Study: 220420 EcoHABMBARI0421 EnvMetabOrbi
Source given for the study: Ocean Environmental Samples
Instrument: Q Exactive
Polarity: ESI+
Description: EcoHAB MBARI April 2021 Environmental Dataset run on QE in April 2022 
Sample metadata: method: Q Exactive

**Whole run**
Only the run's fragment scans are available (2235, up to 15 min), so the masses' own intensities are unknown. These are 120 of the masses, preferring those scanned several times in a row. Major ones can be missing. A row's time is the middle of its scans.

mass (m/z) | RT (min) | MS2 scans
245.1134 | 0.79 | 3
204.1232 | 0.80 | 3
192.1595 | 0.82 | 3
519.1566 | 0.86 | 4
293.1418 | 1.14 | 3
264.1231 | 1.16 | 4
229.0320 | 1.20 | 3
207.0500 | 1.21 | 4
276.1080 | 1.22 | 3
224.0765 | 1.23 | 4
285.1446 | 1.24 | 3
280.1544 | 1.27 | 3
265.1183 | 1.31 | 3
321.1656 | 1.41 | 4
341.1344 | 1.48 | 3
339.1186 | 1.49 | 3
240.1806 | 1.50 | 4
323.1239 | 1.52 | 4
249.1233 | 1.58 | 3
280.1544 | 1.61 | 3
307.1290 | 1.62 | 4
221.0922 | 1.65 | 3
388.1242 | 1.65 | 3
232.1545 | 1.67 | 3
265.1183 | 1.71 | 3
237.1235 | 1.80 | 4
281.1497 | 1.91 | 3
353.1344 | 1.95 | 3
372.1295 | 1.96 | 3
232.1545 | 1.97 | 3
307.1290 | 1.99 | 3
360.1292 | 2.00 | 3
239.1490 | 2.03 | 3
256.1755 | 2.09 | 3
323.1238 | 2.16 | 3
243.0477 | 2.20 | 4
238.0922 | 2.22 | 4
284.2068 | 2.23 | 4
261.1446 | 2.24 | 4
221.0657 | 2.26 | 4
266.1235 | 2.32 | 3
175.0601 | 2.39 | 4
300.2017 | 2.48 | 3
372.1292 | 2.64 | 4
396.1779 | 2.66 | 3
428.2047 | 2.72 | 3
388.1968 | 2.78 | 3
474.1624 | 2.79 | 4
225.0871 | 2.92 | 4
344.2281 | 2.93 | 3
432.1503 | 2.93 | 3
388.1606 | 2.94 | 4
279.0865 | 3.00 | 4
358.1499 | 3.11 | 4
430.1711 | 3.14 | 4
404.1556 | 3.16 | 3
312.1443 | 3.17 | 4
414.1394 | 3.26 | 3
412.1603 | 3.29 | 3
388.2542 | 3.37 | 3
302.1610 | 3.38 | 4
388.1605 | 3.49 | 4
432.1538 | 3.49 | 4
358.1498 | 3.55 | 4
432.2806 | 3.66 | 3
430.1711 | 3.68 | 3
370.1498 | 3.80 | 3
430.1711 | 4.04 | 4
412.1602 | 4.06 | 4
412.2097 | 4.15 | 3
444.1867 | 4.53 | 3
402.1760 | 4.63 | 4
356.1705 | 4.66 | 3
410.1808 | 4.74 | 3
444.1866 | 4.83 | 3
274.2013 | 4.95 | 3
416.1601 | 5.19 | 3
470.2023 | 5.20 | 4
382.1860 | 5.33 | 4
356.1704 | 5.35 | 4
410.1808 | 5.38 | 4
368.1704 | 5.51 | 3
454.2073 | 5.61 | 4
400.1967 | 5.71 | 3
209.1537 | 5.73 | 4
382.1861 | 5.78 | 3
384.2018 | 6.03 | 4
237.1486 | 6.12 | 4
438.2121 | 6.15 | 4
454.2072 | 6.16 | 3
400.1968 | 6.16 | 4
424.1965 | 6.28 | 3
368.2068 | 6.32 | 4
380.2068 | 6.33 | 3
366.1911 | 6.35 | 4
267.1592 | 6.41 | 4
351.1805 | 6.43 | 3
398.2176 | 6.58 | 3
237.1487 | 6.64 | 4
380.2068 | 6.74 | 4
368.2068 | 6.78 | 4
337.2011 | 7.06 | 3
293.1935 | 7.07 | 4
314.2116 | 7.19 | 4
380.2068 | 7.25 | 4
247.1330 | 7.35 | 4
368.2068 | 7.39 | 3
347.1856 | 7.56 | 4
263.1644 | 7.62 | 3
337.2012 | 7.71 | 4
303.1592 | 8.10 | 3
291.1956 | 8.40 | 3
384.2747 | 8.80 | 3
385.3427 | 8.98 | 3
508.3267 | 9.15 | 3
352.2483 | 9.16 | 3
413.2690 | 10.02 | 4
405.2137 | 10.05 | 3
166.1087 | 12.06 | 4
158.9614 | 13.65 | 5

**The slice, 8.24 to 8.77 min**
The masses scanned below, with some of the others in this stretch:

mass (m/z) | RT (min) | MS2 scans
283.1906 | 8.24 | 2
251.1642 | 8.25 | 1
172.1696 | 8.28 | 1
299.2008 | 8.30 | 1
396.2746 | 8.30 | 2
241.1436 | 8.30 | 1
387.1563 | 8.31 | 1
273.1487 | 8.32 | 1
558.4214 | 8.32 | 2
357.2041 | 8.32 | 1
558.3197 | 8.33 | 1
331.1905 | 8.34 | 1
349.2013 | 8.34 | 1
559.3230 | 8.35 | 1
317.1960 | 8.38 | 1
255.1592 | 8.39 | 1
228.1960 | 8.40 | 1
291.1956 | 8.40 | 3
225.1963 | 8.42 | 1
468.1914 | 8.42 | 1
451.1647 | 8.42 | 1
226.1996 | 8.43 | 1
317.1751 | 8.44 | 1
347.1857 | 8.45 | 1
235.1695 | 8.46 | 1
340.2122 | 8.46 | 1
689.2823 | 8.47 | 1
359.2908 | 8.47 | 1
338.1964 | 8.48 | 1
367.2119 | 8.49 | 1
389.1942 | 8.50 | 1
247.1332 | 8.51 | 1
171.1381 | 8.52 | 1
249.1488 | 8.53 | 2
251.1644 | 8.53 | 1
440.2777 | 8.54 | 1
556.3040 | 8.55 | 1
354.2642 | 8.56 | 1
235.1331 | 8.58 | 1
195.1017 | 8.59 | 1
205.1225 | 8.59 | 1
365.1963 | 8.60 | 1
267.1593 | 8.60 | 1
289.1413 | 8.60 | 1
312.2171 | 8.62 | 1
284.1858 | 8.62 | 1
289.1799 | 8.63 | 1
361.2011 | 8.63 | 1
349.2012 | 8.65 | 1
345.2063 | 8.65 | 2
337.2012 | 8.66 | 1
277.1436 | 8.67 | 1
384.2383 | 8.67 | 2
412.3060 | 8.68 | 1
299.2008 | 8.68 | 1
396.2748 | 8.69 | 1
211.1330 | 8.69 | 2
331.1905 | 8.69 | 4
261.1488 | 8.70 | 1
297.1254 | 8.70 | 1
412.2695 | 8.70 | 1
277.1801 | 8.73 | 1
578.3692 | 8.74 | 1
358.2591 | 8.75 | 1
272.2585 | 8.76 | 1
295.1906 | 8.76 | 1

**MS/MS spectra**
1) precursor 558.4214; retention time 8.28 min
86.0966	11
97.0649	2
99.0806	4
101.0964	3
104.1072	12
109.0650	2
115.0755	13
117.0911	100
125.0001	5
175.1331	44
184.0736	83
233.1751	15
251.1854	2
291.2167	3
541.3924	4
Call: Fragments with one fitting formula: 117.0911 C6H13O2+, 115.0755 C6H11O2+, 104.1072 C5H14NO+, 86.0966 C5H12N+.

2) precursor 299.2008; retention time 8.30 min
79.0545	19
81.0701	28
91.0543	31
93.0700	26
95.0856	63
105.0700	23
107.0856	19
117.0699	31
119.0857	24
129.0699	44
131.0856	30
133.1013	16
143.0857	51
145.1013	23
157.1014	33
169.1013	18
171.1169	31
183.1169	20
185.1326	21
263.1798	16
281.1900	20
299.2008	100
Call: Ion formula C20H27O2+; adduct and structure open. (p = 1.00).
Annotated peaks:
m/z 299.2008 C20H27O2+ precursor
m/z 281.1900 C20H25O+ (H2O lost)
m/z 263.1798 C20H23+ (2 H2O lost)
m/z 185.1326 C14H17+
m/z 183.1169 C14H15+
m/z 171.1169 C13H15+
m/z 169.1013 C13H13+
m/z 157.1014 C12H13+
m/z 145.1013 C11H13+
m/z 143.0857 C11H11+
m/z 133.1013 C10H13+
m/z 131.0856 C10H11+
m/z 129.0699 C10H9+
m/z 119.0857 C9H11+
m/z 117.0699 C9H9+
m/z 107.0856 C8H11+
m/z 105.0700 C8H9+
m/z 95.0856 C7H11+
m/z 93.0700 C7H9+
m/z 91.0543 C7H7+
m/z 81.0701 C6H9+
m/z 79.0545 C6H7+

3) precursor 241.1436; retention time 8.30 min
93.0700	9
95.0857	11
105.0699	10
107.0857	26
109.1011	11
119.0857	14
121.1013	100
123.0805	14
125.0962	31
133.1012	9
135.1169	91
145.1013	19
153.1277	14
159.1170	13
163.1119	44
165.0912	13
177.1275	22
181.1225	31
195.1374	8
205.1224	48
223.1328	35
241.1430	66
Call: C13H21O4+; most likely C13H20O4 as [M+H]+. No structure assigned. (p = 0.96).
Annotated peaks:
m/z 241.1430 C13H21O4+ precursor
m/z 223.1328 C13H19O3+ (H2O lost)
m/z 205.1224 C13H17O2+ (2 H2O lost)
m/z 195.1374 C12H19O2+ (CH2O2 lost)
m/z 181.1225 C11H17O2+ (C2H4O2 lost)
m/z 177.1275 C12H17O+ (CH2O2 + H2O lost)
m/z 165.0912 C10H13O2+ (C3H8O2 lost)
m/z 163.1119 C11H15O+ (C2H6O3 lost)
m/z 159.1170 C12H15+
m/z 153.1277 C10H17O+ (C3H4O3 lost)
m/z 145.1013 C11H13+
m/z 135.1169 C10H15+
m/z 133.1012 C10H13+
m/z 125.0962 C8H13O+
m/z 123.0805 C8H11O+
m/z 121.1013 C9H13+
m/z 119.0857 C9H11+
m/z 109.1011 C8H13+
m/z 107.0857 C8H11+
m/z 105.0699 C8H9+
m/z 95.0857 C7H11+
m/z 93.0700 C7H9+

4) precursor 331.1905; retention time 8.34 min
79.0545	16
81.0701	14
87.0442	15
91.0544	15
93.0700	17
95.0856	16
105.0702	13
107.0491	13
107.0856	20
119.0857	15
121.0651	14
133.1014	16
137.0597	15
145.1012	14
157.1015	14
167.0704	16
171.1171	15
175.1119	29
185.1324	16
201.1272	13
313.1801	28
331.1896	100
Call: Ion formula C20H27O4+; adduct and structure open. (p = 1.00).
Annotated peaks:
m/z 331.1896 C20H27O4+ precursor
m/z 313.1801 C20H25O3+ (H2O lost)
m/z 201.1272 C14H17O+
m/z 185.1324 C14H17+
m/z 175.1119 C12H15O+
m/z 171.1171 C13H15+
m/z 167.0704 C9H11O3+
m/z 157.1015 C12H13+
m/z 145.1012 C11H13+
m/z 137.0597 C8H9O2+
m/z 133.1014 C10H13+
m/z 121.0651 C8H9O+
m/z 119.0857 C9H11+
m/z 107.0856 C8H11+
m/z 107.0491 C7H7O+
m/z 105.0702 C8H9+
m/z 95.0856 C7H11+
m/z 93.0700 C7H9+
m/z 91.0544 C7H7+
m/z 87.0442 C4H7O2+
m/z 81.0701 C6H9+
m/z 79.0545 C6H7+

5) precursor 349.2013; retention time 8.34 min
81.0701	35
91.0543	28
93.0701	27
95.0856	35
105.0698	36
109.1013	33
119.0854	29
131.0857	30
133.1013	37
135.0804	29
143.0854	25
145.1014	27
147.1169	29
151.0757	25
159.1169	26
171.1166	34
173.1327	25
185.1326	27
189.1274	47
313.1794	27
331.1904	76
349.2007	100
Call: Ion formula C20H29O5+; adduct and structure open. (p = 1.00).
Annotated peaks:
m/z 349.2007 C20H29O5+ precursor
m/z 331.1904 C20H27O4+ (H2O lost)
m/z 313.1794 C20H25O3+ (2 H2O lost)
m/z 189.1274 C13H17O+
m/z 185.1326 C14H17+
m/z 173.1327 C13H17+
m/z 171.1166 C13H15+
m/z 159.1169 C12H15+
m/z 151.0757 C9H11O2+
m/z 147.1169 C11H15+
m/z 145.1014 C11H13+
m/z 143.0854 C11H11+
m/z 135.0804 C9H11O+
m/z 133.1013 C10H13+
m/z 131.0857 C10H11+
m/z 119.0854 C9H11+
m/z 109.1013 C8H13+
m/z 105.0698 C8H9+
m/z 95.0856 C7H11+
m/z 93.0701 C7H9+
m/z 91.0543 C7H7+
m/z 81.0701 C6H9+

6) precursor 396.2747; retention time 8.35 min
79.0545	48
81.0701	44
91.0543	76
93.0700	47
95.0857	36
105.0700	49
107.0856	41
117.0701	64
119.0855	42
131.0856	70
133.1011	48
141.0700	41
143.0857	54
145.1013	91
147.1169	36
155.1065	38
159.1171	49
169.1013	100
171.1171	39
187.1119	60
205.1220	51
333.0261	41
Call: C22H38NO5+; most likely C22H34O5 as [M+NH4]+. No structure assigned. (p = 0.87).
Annotated peaks:
m/z 205.1220 C13H17O2+
m/z 187.1119 C13H15O+
m/z 171.1171 C13H15+
m/z 169.1013 C13H13+
m/z 159.1171 C12H15+
m/z 155.1065 C9H15O2+
m/z 147.1169 C11H15+
m/z 145.1013 C11H13+
m/z 143.0857 C11H11+
m/z 141.0700 C11H9+
m/z 133.1011 C10H13+
m/z 131.0856 C10H11+
m/z 119.0855 C9H11+
m/z 117.0701 C9H9+
m/z 107.0856 C8H11+
m/z 105.0700 C8H9+
m/z 95.0857 C7H11+
m/z 93.0700 C7H9+
m/z 91.0543 C7H7+
m/z 81.0701 C6H9+
m/z 79.0545 C6H7+

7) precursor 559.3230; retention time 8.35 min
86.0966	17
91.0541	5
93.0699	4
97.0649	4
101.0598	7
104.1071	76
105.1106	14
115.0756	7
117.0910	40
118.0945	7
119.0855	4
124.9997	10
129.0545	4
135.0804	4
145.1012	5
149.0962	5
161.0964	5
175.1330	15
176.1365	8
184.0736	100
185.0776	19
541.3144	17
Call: Tentatively the lipid LPC 20:5;O (C28H48NO8P, [M+H]+). What was isolated is the M+1 isotope of that ion. (p = 0.56)

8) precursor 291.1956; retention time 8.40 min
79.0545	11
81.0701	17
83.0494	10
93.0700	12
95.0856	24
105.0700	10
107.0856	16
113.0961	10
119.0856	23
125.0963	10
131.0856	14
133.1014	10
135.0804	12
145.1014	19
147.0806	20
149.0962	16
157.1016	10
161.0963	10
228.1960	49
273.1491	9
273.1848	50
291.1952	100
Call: Ion formula C18H27O3+; adduct and structure open. (p = 1.00).
Annotated peaks:
m/z 291.1952 C18H27O3+ precursor
m/z 273.1848 C18H25O2+ (H2O lost)
m/z 161.0963 C11H13O+
m/z 157.1016 C12H13+
m/z 149.0962 C10H13O+
m/z 147.0806 C10H11O+
m/z 145.1014 C11H13+
m/z 135.0804 C9H11O+
m/z 133.1014 C10H13+
m/z 131.0856 C10H11+
m/z 125.0963 C8H13O+
m/z 119.0856 C9H11+
m/z 113.0961 C7H13O+
m/z 107.0856 C8H11+
m/z 105.0700 C8H9+
m/z 95.0856 C7H11+
m/z 93.0700 C7H9+
m/z 83.0494 C5H7O+
m/z 81.0701 C6H9+
m/z 79.0545 C6H7+

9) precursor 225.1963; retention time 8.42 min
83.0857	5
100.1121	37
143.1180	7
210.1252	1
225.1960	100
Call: [M+H]+ of C13H24N2O: Dicyclohexylurea, O=C(NC1CCCCC1)NC1CCCCC1. (p = 0.98). Class: Organic carbonic acids and derivatives.
Candidates for C13H24N2O [M+H]+, with the chance of each:
Dicyclohexylurea, O=C(NC1CCCCC1)NC1CCCCC1 98%
not listed 2%
Annotated peaks:
m/z 225.1960 C13H25N2O+ precursor
m/z 143.1180 C7H15N2O+ (piece *NC(=O)NC1CCCCC1)
m/z 100.1121 C6H14N+ (piece *NC1CCCCC1)
m/z 83.0857 C6H11+ (piece *C1CCCCC1)

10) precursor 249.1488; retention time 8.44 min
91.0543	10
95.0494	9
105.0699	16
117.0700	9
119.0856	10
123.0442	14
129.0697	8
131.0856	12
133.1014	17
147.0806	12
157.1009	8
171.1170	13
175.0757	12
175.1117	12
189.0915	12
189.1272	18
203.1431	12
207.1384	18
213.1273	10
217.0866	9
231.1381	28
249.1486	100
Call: Ion formula C15H21O3+; adduct and structure open. (p = 1.00).
Annotated peaks:
m/z 249.1486 C15H21O3+ precursor
m/z 231.1381 C15H19O2+ (H2O lost)
m/z 213.1273 C15H17O+ (2 H2O lost)
m/z 207.1384 C13H19O2+ (C2H2O lost)
m/z 203.1431 C14H19O+ (CH2O2 lost)
m/z 189.1272 C13H17O+ (C2H4O2 lost)
m/z 189.0915 C12H13O2+ (C3H8O lost)
m/z 175.1117 C12H15O+ (C3H6O2 lost)
m/z 175.0757 C11H11O2+ (C4H10O lost)
m/z 171.1170 C13H15+ (C2H6O3 lost)
m/z 157.1009 C12H13+ (C3H8O3 lost)
m/z 147.0806 C10H11O+
m/z 133.1014 C10H13+
m/z 131.0856 C10H11+
m/z 129.0697 C10H9+
m/z 123.0442 C7H7O2+
m/z 119.0856 C9H11+
m/z 117.0700 C9H9+
m/z 105.0699 C8H9+
m/z 95.0494 C6H7O+
m/z 91.0543 C7H7+

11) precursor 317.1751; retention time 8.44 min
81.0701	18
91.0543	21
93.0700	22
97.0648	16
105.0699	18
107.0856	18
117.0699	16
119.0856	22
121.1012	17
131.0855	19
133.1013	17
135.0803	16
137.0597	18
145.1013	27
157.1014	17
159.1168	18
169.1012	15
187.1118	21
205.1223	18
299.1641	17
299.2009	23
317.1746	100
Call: Ion formula C19H25O4+; adduct and structure open. (p = 0.99).
Candidates for C19H24O4 [M+H]+, with the chance of each:
CC12CCC3C(CC(=O)C4=CC(=O)CCC43C)C1CC(=O)OC2 4%
CC1=C2C=C3CCC4C(C)(C)OC(=O)CC4(C)C3CC2OC1=O 4%
gibberellin A9, C=C1CC23CC1CCC2C12CCCC(C)(C(=O)O1)C2C3C(=O)O 3%
not listed 89%
Annotated peaks:
m/z 317.1746 C19H25O4+ precursor
m/z 299.1641 C19H23O3+ (H2O lost)
m/z 205.1223 C13H17O2+
m/z 187.1118 C13H15O+
m/z 169.1012 C13H13+
m/z 159.1168 C12H15+
m/z 157.1014 C12H13+
m/z 145.1013 C11H13+
m/z 137.0597 C8H9O2+
m/z 135.0803 C9H11O+
m/z 133.1013 C10H13+
m/z 131.0855 C10H11+
m/z 121.1012 C9H13+
m/z 119.0856 C9H11+
m/z 117.0699 C9H9+
m/z 107.0856 C8H11+
m/z 105.0699 C8H9+
m/z 97.0648 C6H9O+
m/z 93.0700 C7H9+
m/z 91.0543 C7H7+
m/z 81.0701 C6H9+

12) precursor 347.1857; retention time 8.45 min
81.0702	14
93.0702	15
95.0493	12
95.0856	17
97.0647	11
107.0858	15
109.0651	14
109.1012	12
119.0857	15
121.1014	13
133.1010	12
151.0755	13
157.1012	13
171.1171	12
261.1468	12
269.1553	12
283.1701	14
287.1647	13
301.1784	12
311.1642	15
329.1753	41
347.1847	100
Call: Ion formula C20H27O5+; adduct and structure open. (p = 0.99).
Annotated peaks:
m/z 347.1847 C20H27O5+ precursor
m/z 329.1753 C20H25O4+ (H2O lost)
m/z 311.1642 C20H23O3+ (2 H2O lost)
m/z 287.1647 C18H23O3+ (C2H4O2 lost)
m/z 283.1701 C19H23O2+ (CH2O2 + H2O lost)
m/z 171.1171 C13H15+
m/z 157.1012 C12H13+
m/z 151.0755 C9H11O2+
m/z 133.1010 C10H13+
m/z 121.1014 C9H13+
m/z 119.0857 C9H11+
m/z 109.1012 C8H13+
m/z 109.0651 C7H9O+
m/z 107.0858 C8H11+
m/z 97.0647 C6H9O+
m/z 95.0856 C7H11+
m/z 95.0493 C6H7O+
m/z 93.0702 C7H9+
m/z 81.0702 C6H9+

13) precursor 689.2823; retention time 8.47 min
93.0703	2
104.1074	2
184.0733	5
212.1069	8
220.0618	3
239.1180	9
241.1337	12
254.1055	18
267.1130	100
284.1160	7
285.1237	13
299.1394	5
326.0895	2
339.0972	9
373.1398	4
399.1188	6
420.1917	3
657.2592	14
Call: Tentative composition C36H41N4O10+. (p = 0.69).
Annotated peaks:
m/z 399.1188 C20H19N2O7+
m/z 373.1398 C19H21N2O6+
m/z 339.0972 C18H15N2O5+
m/z 299.1394 C17H19N2O3+
m/z 285.1237 C16H17N2O3+
m/z 267.1130 C16H15N2O2+
m/z 254.1055 C15H14N2O2+•
m/z 241.1337 C15H17N2O+
m/z 239.1180 C15H15N2O+
m/z 212.1069 C14H14NO+

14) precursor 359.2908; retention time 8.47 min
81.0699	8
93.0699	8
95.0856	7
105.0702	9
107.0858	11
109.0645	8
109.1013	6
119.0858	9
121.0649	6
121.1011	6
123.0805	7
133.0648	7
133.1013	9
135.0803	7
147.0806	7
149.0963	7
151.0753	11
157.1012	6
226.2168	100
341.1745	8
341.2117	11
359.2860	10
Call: Candidate ion formulas, none certain: C19H39N2O4+ 0.63. The first would be C19H38N2O4 as [M+H]+. Assuming C19H39N2O4+: peaks explained: 226.2168 C14H28NO+, 157.1012 C12H13+, 151.0753 C9H11O2+, 149.0963 C10H13O+, 147.0806 C10H11O+, 135.0803 C9H11O+, 133.1013 C10H13+, 133.0648 C9H9O+, 123.0805 C8H11O+, 121.1011 C9H13+, 121.0649 C8H9O+, 119.0858 C9H11+, 109.1013 C8H13+, 109.0645 C7H9O+, 107.0858 C8H11+, 105.0702 C8H9+, 95.0856 C7H11+, 93.0699 C7H9+, 81.0699 C6H9+.

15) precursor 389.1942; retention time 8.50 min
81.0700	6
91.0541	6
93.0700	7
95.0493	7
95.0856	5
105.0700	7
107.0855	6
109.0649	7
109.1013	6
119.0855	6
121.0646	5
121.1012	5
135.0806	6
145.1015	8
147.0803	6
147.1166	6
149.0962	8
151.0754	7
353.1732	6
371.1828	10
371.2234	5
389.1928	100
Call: Tentative composition C20H30NaO6+. (p = 0.60).
Annotated peaks:
m/z 389.1928 C20H30NaO6+ precursor
m/z 371.1828 C20H28NaO5+ (H2O lost)
m/z 151.0754 C9H11O2+
m/z 149.0962 C10H13O+
m/z 147.1166 C11H15+
m/z 147.0803 C10H11O+
m/z 145.1015 C11H13+
m/z 135.0806 C9H11O+
m/z 121.1012 C9H13+
m/z 121.0646 C8H9O+
m/z 119.0855 C9H11+
m/z 109.1013 C8H13+
m/z 109.0649 C7H9O+
m/z 107.0855 C8H11+
m/z 105.0700 C8H9+
m/z 95.0856 C7H11+
m/z 95.0493 C6H7O+
m/z 93.0700 C7H9+
m/z 91.0541 C7H7+
m/z 81.0700 C6H9+

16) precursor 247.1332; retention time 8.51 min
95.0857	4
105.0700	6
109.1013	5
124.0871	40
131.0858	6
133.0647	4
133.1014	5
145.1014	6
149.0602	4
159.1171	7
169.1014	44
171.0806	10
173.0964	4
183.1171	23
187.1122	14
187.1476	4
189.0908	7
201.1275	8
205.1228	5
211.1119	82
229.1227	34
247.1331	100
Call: Ion formula C15H19O3+; adduct and structure open. (p = 1.00).
Annotated peaks:
m/z 247.1331 C15H19O3+ precursor
m/z 229.1227 C15H17O2+ (H2O lost)
m/z 211.1119 C15H15O+ (2 H2O lost)
m/z 205.1228 C13H17O2+ (C2H2O lost)
m/z 201.1275 C14H17O+ (CH2O2 lost)
m/z 189.0908 C12H13O2+ (C3H6O lost)
m/z 187.1122 C13H15O+ (C2H4O2 lost)
m/z 183.1171 C14H15+ (CH2O2 + H2O lost)
m/z 173.0964 C12H13O+ (C3H6O2 lost)
m/z 171.0806 C12H11O+ (C3H8O2 lost)
m/z 169.1014 C13H13+ (C2H6O3 lost)
m/z 159.1171 C12H15+ (C3H4O3 lost)
m/z 149.0602 C9H9O2+ (C6H10O lost)
m/z 145.1014 C11H13+
m/z 133.1014 C10H13+
m/z 133.0647 C9H9O+
m/z 131.0858 C10H11+
m/z 109.1013 C8H13+
m/z 105.0700 C8H9+
m/z 95.0857 C7H11+

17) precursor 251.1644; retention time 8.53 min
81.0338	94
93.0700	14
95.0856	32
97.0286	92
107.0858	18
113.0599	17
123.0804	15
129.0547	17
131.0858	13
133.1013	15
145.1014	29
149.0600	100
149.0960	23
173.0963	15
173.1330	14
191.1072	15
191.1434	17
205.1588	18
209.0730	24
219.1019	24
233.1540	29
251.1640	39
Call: Ion formula C15H23O3+; adduct and structure open. (p = 1.00).
Annotated peaks:
m/z 251.1640 C15H23O3+ precursor
m/z 233.1540 C15H21O2+ (H2O lost)
m/z 205.1588 C14H21O+ (CH2O2 lost)
m/z 191.1434 C13H19O+ (C2H4O2 lost)
m/z 191.1072 C12H15O2+ (C3H8O lost)
m/z 173.1330 C13H17+ (C2H6O3 lost)
m/z 173.0963 C12H13O+
m/z 149.0960 C10H13O+
m/z 149.0600 C9H9O2+
m/z 145.1014 C11H13+
m/z 133.1013 C10H13+
m/z 131.0858 C10H11+
m/z 129.0547 C6H9O3+
m/z 123.0804 C8H11O+
m/z 113.0599 C6H9O2+
m/z 107.0858 C8H11+
m/z 97.0286 C5H5O2+
m/z 95.0856 C7H11+
m/z 93.0700 C7H9+
m/z 81.0338 C5H5O+

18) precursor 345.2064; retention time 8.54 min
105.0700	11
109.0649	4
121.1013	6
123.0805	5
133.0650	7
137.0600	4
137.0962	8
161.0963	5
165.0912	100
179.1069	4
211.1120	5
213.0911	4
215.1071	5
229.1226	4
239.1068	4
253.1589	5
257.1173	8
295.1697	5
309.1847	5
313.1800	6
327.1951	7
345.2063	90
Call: Ion formula C21H29O4+; adduct and structure open. (p = 1.00).
Annotated peaks:
m/z 345.2063 C21H29O4+ precursor
m/z 327.1951 C21H27O3+ (H2O lost)
m/z 313.1800 C20H25O3+ (CH4O lost)
m/z 309.1847 C21H25O2+ (2 H2O lost)
m/z 295.1697 C20H23O2+
m/z 257.1173 C16H17O3+ (C5H12O lost)
m/z 253.1589 C18H21O+ (C3H8O3 lost)
m/z 215.1071 C14H15O2+
m/z 211.1120 C15H15O+
m/z 165.0912 C10H13O2+
m/z 161.0963 C11H13O+
m/z 137.0962 C9H13O+
m/z 133.0650 C9H9O+
m/z 123.0805 C8H11O+
m/z 121.1013 C9H13+
m/z 105.0700 C8H9+

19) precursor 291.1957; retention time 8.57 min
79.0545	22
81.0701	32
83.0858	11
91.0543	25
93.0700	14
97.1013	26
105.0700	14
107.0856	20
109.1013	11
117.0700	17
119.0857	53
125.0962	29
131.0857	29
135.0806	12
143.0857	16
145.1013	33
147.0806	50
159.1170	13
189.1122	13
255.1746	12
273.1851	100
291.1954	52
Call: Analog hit: FA 18:2;O3 | [M+H-2H2O]+ | delta -2.0157 | -H2. Ion formula C18H27O3+. The formula is firmer than the structure.
Annotated peaks:
m/z 291.1954 C18H27O3+ precursor
m/z 273.1851 C18H25O2+ (H2O lost)
m/z 255.1746 C18H23O+ (2 H2O lost)
m/z 159.1170 C12H15+
m/z 147.0806 C10H11O+
m/z 145.1013 C11H13+
m/z 143.0857 C11H11+
m/z 135.0806 C9H11O+
m/z 131.0857 C10H11+
m/z 125.0962 C8H13O+
m/z 119.0857 C9H11+
m/z 117.0700 C9H9+
m/z 109.1013 C8H13+
m/z 107.0856 C8H11+
m/z 105.0700 C8H9+
m/z 97.1013 C7H13+
m/z 93.0700 C7H9+
m/z 91.0543 C7H7+
m/z 83.0858 C6H11+
m/z 81.0701 C6H9+
m/z 79.0545 C6H7+

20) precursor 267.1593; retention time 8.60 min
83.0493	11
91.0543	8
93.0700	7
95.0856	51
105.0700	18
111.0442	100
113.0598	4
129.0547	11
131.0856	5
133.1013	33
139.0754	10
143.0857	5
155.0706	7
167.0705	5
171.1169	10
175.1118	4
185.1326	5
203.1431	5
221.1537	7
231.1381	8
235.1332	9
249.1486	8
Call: Ion formula C15H23O4+; adduct and structure open. (p = 1.00).
Annotated peaks:
m/z 249.1486 C15H21O3+ (H2O lost)
m/z 235.1332 C14H19O3+ (CH4O lost)
m/z 231.1381 C15H19O2+ (2 H2O lost)
m/z 221.1537 C14H21O2+ (CH2O2 lost)
m/z 203.1431 C14H19O+ (CH2O2 + H2O lost)
m/z 185.1326 C14H17+
m/z 171.1169 C13H15+
m/z 167.0705 C9H11O3+
m/z 155.0706 C8H11O3+
m/z 143.0857 C11H11+
m/z 139.0754 C8H11O2+
m/z 133.1013 C10H13+
m/z 131.0856 C10H11+
m/z 129.0547 C6H9O3+
m/z 113.0598 C6H9O2+
m/z 111.0442 C6H7O2+
m/z 105.0700 C8H9+
m/z 95.0856 C7H11+
m/z 93.0700 C7H9+
m/z 91.0543 C7H7+
m/z 83.0493 C5H7O+

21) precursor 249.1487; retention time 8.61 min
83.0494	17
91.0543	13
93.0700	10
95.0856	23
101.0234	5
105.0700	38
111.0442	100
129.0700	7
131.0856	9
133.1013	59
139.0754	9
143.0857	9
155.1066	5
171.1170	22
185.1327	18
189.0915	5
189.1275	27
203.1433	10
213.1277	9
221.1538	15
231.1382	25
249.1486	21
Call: Ion formula C15H21O3+; adduct and structure open. (p = 1.00).
Annotated peaks:
m/z 249.1486 C15H21O3+ precursor
m/z 231.1382 C15H19O2+ (H2O lost)
m/z 221.1538 C14H21O2+ (CO lost)
m/z 213.1277 C15H17O+ (2 H2O lost)
m/z 203.1433 C14H19O+ (CH2O2 lost)
m/z 189.1275 C13H17O+ (C2H4O2 lost)
m/z 189.0915 C12H13O2+ (C3H8O lost)
m/z 185.1327 C14H17+ (CH2O2 + H2O lost)
m/z 171.1170 C13H15+ (C2H6O3 lost)
m/z 155.1066 C9H15O2+ (C6H6O lost)
m/z 143.0857 C11H11+
m/z 139.0754 C8H11O2+
m/z 133.1013 C10H13+
m/z 131.0856 C10H11+
m/z 129.0700 C10H9+
m/z 111.0442 C6H7O2+
m/z 105.0700 C8H9+
m/z 101.0234 C4H5O3+
m/z 95.0856 C7H11+
m/z 93.0700 C7H9+
m/z 91.0543 C7H7+
m/z 83.0494 C5H7O+

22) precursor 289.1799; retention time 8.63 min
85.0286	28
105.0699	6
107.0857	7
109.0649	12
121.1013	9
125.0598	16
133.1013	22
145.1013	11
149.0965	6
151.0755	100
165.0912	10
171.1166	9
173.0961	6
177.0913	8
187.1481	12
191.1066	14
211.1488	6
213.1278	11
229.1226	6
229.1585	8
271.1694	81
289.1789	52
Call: Ion formula C18H25O3+; adduct and structure open. (p = 1.00).
Annotated peaks:
m/z 289.1789 C18H25O3+ precursor
m/z 271.1694 C18H23O2+ (H2O lost)
m/z 229.1585 C16H21O+ (C2H4O2 lost)
m/z 229.1226 C15H17O2+ (C3H8O lost)
m/z 213.1278 C15H17O+ (C3H8O2 lost)
m/z 211.1488 C16H19+ (C2H6O3 lost)
m/z 191.1066 C12H15O2+ (C6H10O lost)
m/z 187.1481 C14H19+
m/z 177.0913 C11H13O2+
m/z 173.0961 C12H13O+
m/z 171.1166 C13H15+
m/z 165.0912 C10H13O2+
m/z 151.0755 C9H11O2+
m/z 149.0965 C10H13O+
m/z 145.1013 C11H13+
m/z 133.1013 C10H13+
m/z 125.0598 C7H9O2+
m/z 121.1013 C9H13+
m/z 109.0649 C7H9O+
m/z 107.0857 C8H11+
m/z 105.0699 C8H9+
m/z 85.0286 C4H5O2+

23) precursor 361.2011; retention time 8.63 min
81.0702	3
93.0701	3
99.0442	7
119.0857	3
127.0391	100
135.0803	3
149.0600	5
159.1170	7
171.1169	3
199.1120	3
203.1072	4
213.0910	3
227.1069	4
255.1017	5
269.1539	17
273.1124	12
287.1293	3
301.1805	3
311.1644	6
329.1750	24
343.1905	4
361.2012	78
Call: Ion formula C21H29O5+; adduct and structure open. (p = 0.98).
Annotated peaks:
m/z 361.2012 C21H29O5+ precursor
m/z 343.1905 C21H27O4+ (H2O lost)
m/z 329.1750 C20H25O4+ (CH4O lost)
m/z 311.1644 C20H23O3+
m/z 273.1124 C16H17O4+ (C5H12O lost)
m/z 269.1539 C18H21O2+ (C3H8O3 lost)
m/z 227.1069 C15H15O2+
m/z 159.1170 C12H15+
m/z 149.0600 C9H9O2+
m/z 127.0391 C6H7O3+
m/z 99.0442 C5H7O2+

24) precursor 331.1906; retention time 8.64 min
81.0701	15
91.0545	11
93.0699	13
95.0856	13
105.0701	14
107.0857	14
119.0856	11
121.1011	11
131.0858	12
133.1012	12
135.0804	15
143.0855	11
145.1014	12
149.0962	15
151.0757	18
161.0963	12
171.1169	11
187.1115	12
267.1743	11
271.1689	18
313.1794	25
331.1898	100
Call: Ion formula C20H27O4+; adduct and structure open. (p = 1.00).
Annotated peaks:
m/z 331.1898 C20H27O4+ precursor
m/z 313.1794 C20H25O3+ (H2O lost)
m/z 271.1689 C18H23O2+ (C2H4O2 lost)
m/z 267.1743 C19H23O+ (CH2O2 + H2O lost)
m/z 187.1115 C13H15O+
m/z 171.1169 C13H15+
m/z 161.0963 C11H13O+
m/z 151.0757 C9H11O2+
m/z 149.0962 C10H13O+
m/z 145.1014 C11H13+
m/z 143.0855 C11H11+
m/z 135.0804 C9H11O+
m/z 133.1012 C10H13+
m/z 131.0858 C10H11+
m/z 121.1011 C9H13+
m/z 119.0856 C9H11+
m/z 107.0857 C8H11+
m/z 105.0701 C8H9+
m/z 95.0856 C7H11+
m/z 93.0699 C7H9+
m/z 91.0545 C7H7+
m/z 81.0701 C6H9+

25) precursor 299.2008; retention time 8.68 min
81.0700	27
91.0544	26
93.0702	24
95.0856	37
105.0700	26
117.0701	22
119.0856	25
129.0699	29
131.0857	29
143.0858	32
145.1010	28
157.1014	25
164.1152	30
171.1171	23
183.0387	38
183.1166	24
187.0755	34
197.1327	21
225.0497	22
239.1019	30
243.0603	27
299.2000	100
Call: Ion formula C20H27O2+; adduct and structure open. (p = 1.00).
Annotated peaks:
m/z 299.2000 C20H27O2+ precursor
m/z 197.1327 C15H17+
m/z 187.0755 C12H11O2+
m/z 183.1166 C14H15+
m/z 171.1171 C13H15+
m/z 157.1014 C12H13+
m/z 145.1010 C11H13+
m/z 143.0858 C11H11+
m/z 131.0857 C10H11+
m/z 129.0699 C10H9+
m/z 119.0856 C9H11+
m/z 117.0701 C9H9+
m/z 105.0700 C8H9+
m/z 95.0856 C7H11+
m/z 93.0702 C7H9+
m/z 91.0544 C7H7+
m/z 81.0700 C6H9+

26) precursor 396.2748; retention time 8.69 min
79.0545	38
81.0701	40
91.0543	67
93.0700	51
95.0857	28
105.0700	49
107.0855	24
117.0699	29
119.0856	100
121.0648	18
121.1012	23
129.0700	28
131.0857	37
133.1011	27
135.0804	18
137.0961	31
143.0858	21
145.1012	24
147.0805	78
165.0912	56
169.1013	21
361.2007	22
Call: C22H38NO5+; most likely C22H34O5 as [M+NH4]+. No structure assigned. (p = 0.90).
Annotated peaks:
m/z 169.1013 C13H13+
m/z 165.0912 C10H13O2+
m/z 147.0805 C10H11O+
m/z 145.1012 C11H13+
m/z 143.0858 C11H11+
m/z 137.0961 C9H13O+
m/z 135.0804 C9H11O+
m/z 133.1011 C10H13+
m/z 131.0857 C10H11+
m/z 129.0700 C10H9+
m/z 121.1012 C9H13+
m/z 121.0648 C8H9O+
m/z 119.0856 C9H11+
m/z 117.0699 C9H9+
m/z 107.0855 C8H11+
m/z 105.0700 C8H9+
m/z 95.0857 C7H11+
m/z 93.0700 C7H9+
m/z 91.0543 C7H7+
m/z 81.0701 C6H9+
m/z 79.0545 C6H7+

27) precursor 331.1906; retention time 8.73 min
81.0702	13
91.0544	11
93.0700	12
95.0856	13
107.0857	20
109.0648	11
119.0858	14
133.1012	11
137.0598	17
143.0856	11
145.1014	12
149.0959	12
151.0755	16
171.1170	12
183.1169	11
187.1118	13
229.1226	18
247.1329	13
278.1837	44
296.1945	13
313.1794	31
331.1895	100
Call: Ion formula C20H27O4+; adduct and structure open. (p = 0.99).
Annotated peaks:
m/z 331.1895 C20H27O4+ precursor
m/z 313.1794 C20H25O3+ (H2O lost)
m/z 247.1329 C15H19O3+ (C5H8O lost)
m/z 229.1226 C15H17O2+
m/z 187.1118 C13H15O+
m/z 183.1169 C14H15+
m/z 171.1170 C13H15+
m/z 151.0755 C9H11O2+
m/z 149.0959 C10H13O+
m/z 145.1014 C11H13+
m/z 143.0856 C11H11+
m/z 137.0598 C8H9O2+
m/z 133.1012 C10H13+
m/z 119.0858 C9H11+
m/z 109.0648 C7H9O+
m/z 107.0857 C8H11+
m/z 95.0856 C7H11+
m/z 93.0700 C7H9+
m/z 91.0544 C7H7+
m/z 81.0702 C6H9+

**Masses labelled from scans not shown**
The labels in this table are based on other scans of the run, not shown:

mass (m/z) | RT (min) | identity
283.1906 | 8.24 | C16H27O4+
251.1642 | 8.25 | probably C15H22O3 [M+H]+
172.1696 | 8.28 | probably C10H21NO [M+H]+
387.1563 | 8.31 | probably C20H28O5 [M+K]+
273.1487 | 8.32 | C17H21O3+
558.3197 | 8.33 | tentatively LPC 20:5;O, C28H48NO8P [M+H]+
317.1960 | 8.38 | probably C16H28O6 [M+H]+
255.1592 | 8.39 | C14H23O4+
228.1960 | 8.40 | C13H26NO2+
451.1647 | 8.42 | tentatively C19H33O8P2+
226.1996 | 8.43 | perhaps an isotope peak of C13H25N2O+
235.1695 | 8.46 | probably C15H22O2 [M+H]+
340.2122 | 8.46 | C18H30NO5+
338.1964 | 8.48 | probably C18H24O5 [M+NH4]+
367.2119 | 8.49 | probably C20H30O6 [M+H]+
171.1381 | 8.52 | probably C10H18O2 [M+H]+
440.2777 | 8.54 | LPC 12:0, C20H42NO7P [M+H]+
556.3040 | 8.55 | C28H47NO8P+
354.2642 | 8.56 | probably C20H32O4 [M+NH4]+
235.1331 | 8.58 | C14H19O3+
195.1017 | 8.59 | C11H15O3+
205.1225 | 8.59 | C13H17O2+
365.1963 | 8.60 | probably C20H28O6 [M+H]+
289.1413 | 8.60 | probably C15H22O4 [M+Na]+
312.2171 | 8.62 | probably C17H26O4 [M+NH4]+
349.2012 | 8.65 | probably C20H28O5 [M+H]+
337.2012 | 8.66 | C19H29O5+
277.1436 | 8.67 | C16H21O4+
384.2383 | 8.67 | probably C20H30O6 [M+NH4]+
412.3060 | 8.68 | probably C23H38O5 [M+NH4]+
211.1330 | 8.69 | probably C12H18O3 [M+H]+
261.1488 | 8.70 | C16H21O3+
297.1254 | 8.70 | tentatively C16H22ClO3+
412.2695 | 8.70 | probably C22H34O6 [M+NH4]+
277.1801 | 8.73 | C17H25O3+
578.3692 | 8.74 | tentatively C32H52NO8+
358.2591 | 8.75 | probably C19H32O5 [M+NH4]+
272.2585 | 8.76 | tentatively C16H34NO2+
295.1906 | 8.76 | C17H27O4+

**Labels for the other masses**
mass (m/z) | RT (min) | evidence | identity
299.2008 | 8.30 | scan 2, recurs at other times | C20H27O2+ (perhaps background, or a peak's tail)
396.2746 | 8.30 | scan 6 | probably C22H34O5 [M+NH4]+
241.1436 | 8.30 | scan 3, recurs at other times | probably C13H20O4 [M+H]+ (perhaps background, or a peak's tail)
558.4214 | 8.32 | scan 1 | unknown
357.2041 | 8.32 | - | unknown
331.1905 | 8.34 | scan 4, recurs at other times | C20H27O4+ (perhaps background, or a peak's tail)
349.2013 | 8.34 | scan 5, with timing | probably [M+H]+ of the molecule that gives 387.1563 (C20H28O5)
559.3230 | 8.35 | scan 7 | perhaps an isotope peak of C28H49NO8P+
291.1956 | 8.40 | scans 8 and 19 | C18H27O3+
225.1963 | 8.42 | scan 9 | Dicyclohexylurea, C13H24N2O [M+H]+, usually a lab contaminant
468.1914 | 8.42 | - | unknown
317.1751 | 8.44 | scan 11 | C19H25O4+
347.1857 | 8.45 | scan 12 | C20H27O5+
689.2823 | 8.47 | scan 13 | tentatively C36H41N4O10+
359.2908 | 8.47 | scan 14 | unknown
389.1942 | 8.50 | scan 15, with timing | probably [M+Na]+ of the molecule that gives 367.2119 (C20H30O6)
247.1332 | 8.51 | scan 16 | C15H19O3+
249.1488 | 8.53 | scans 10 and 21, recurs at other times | C15H21O3+ (perhaps background, or a peak's tail)
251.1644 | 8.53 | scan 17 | C15H23O3+
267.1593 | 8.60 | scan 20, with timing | probably [M+H]+ of the molecule that gives 289.1413 (C15H22O4)
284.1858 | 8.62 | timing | probably [M+NH4]+ of the molecule that gives 289.1413 (C15H22O4)
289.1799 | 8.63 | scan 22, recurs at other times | C18H25O3+ (perhaps background, or a peak's tail)
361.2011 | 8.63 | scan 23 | C21H29O5+
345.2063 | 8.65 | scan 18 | C21H29O4+
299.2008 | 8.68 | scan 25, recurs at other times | C20H27O2+ (perhaps background, or a peak's tail)
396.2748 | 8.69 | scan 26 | probably C22H34O5 [M+NH4]+
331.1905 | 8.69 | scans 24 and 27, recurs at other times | C20H27O4+ (perhaps background, or a peak's tail)

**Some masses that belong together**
- At 8.31 min, 2 masses probably come from one molecule, C20H28O5: 387.1563 [M+K]+ and 349.2013 [M+H]+.
- At 8.49 min, 2 masses probably come from one molecule, C20H30O6: 367.2119 [M+H]+ and 389.1942 [M+Na]+.
- At 8.60 min, 3 masses probably come from one molecule, C15H22O4: 289.1413 [M+Na]+, 267.1593 [M+H]+ and 284.1858 [M+NH4]+.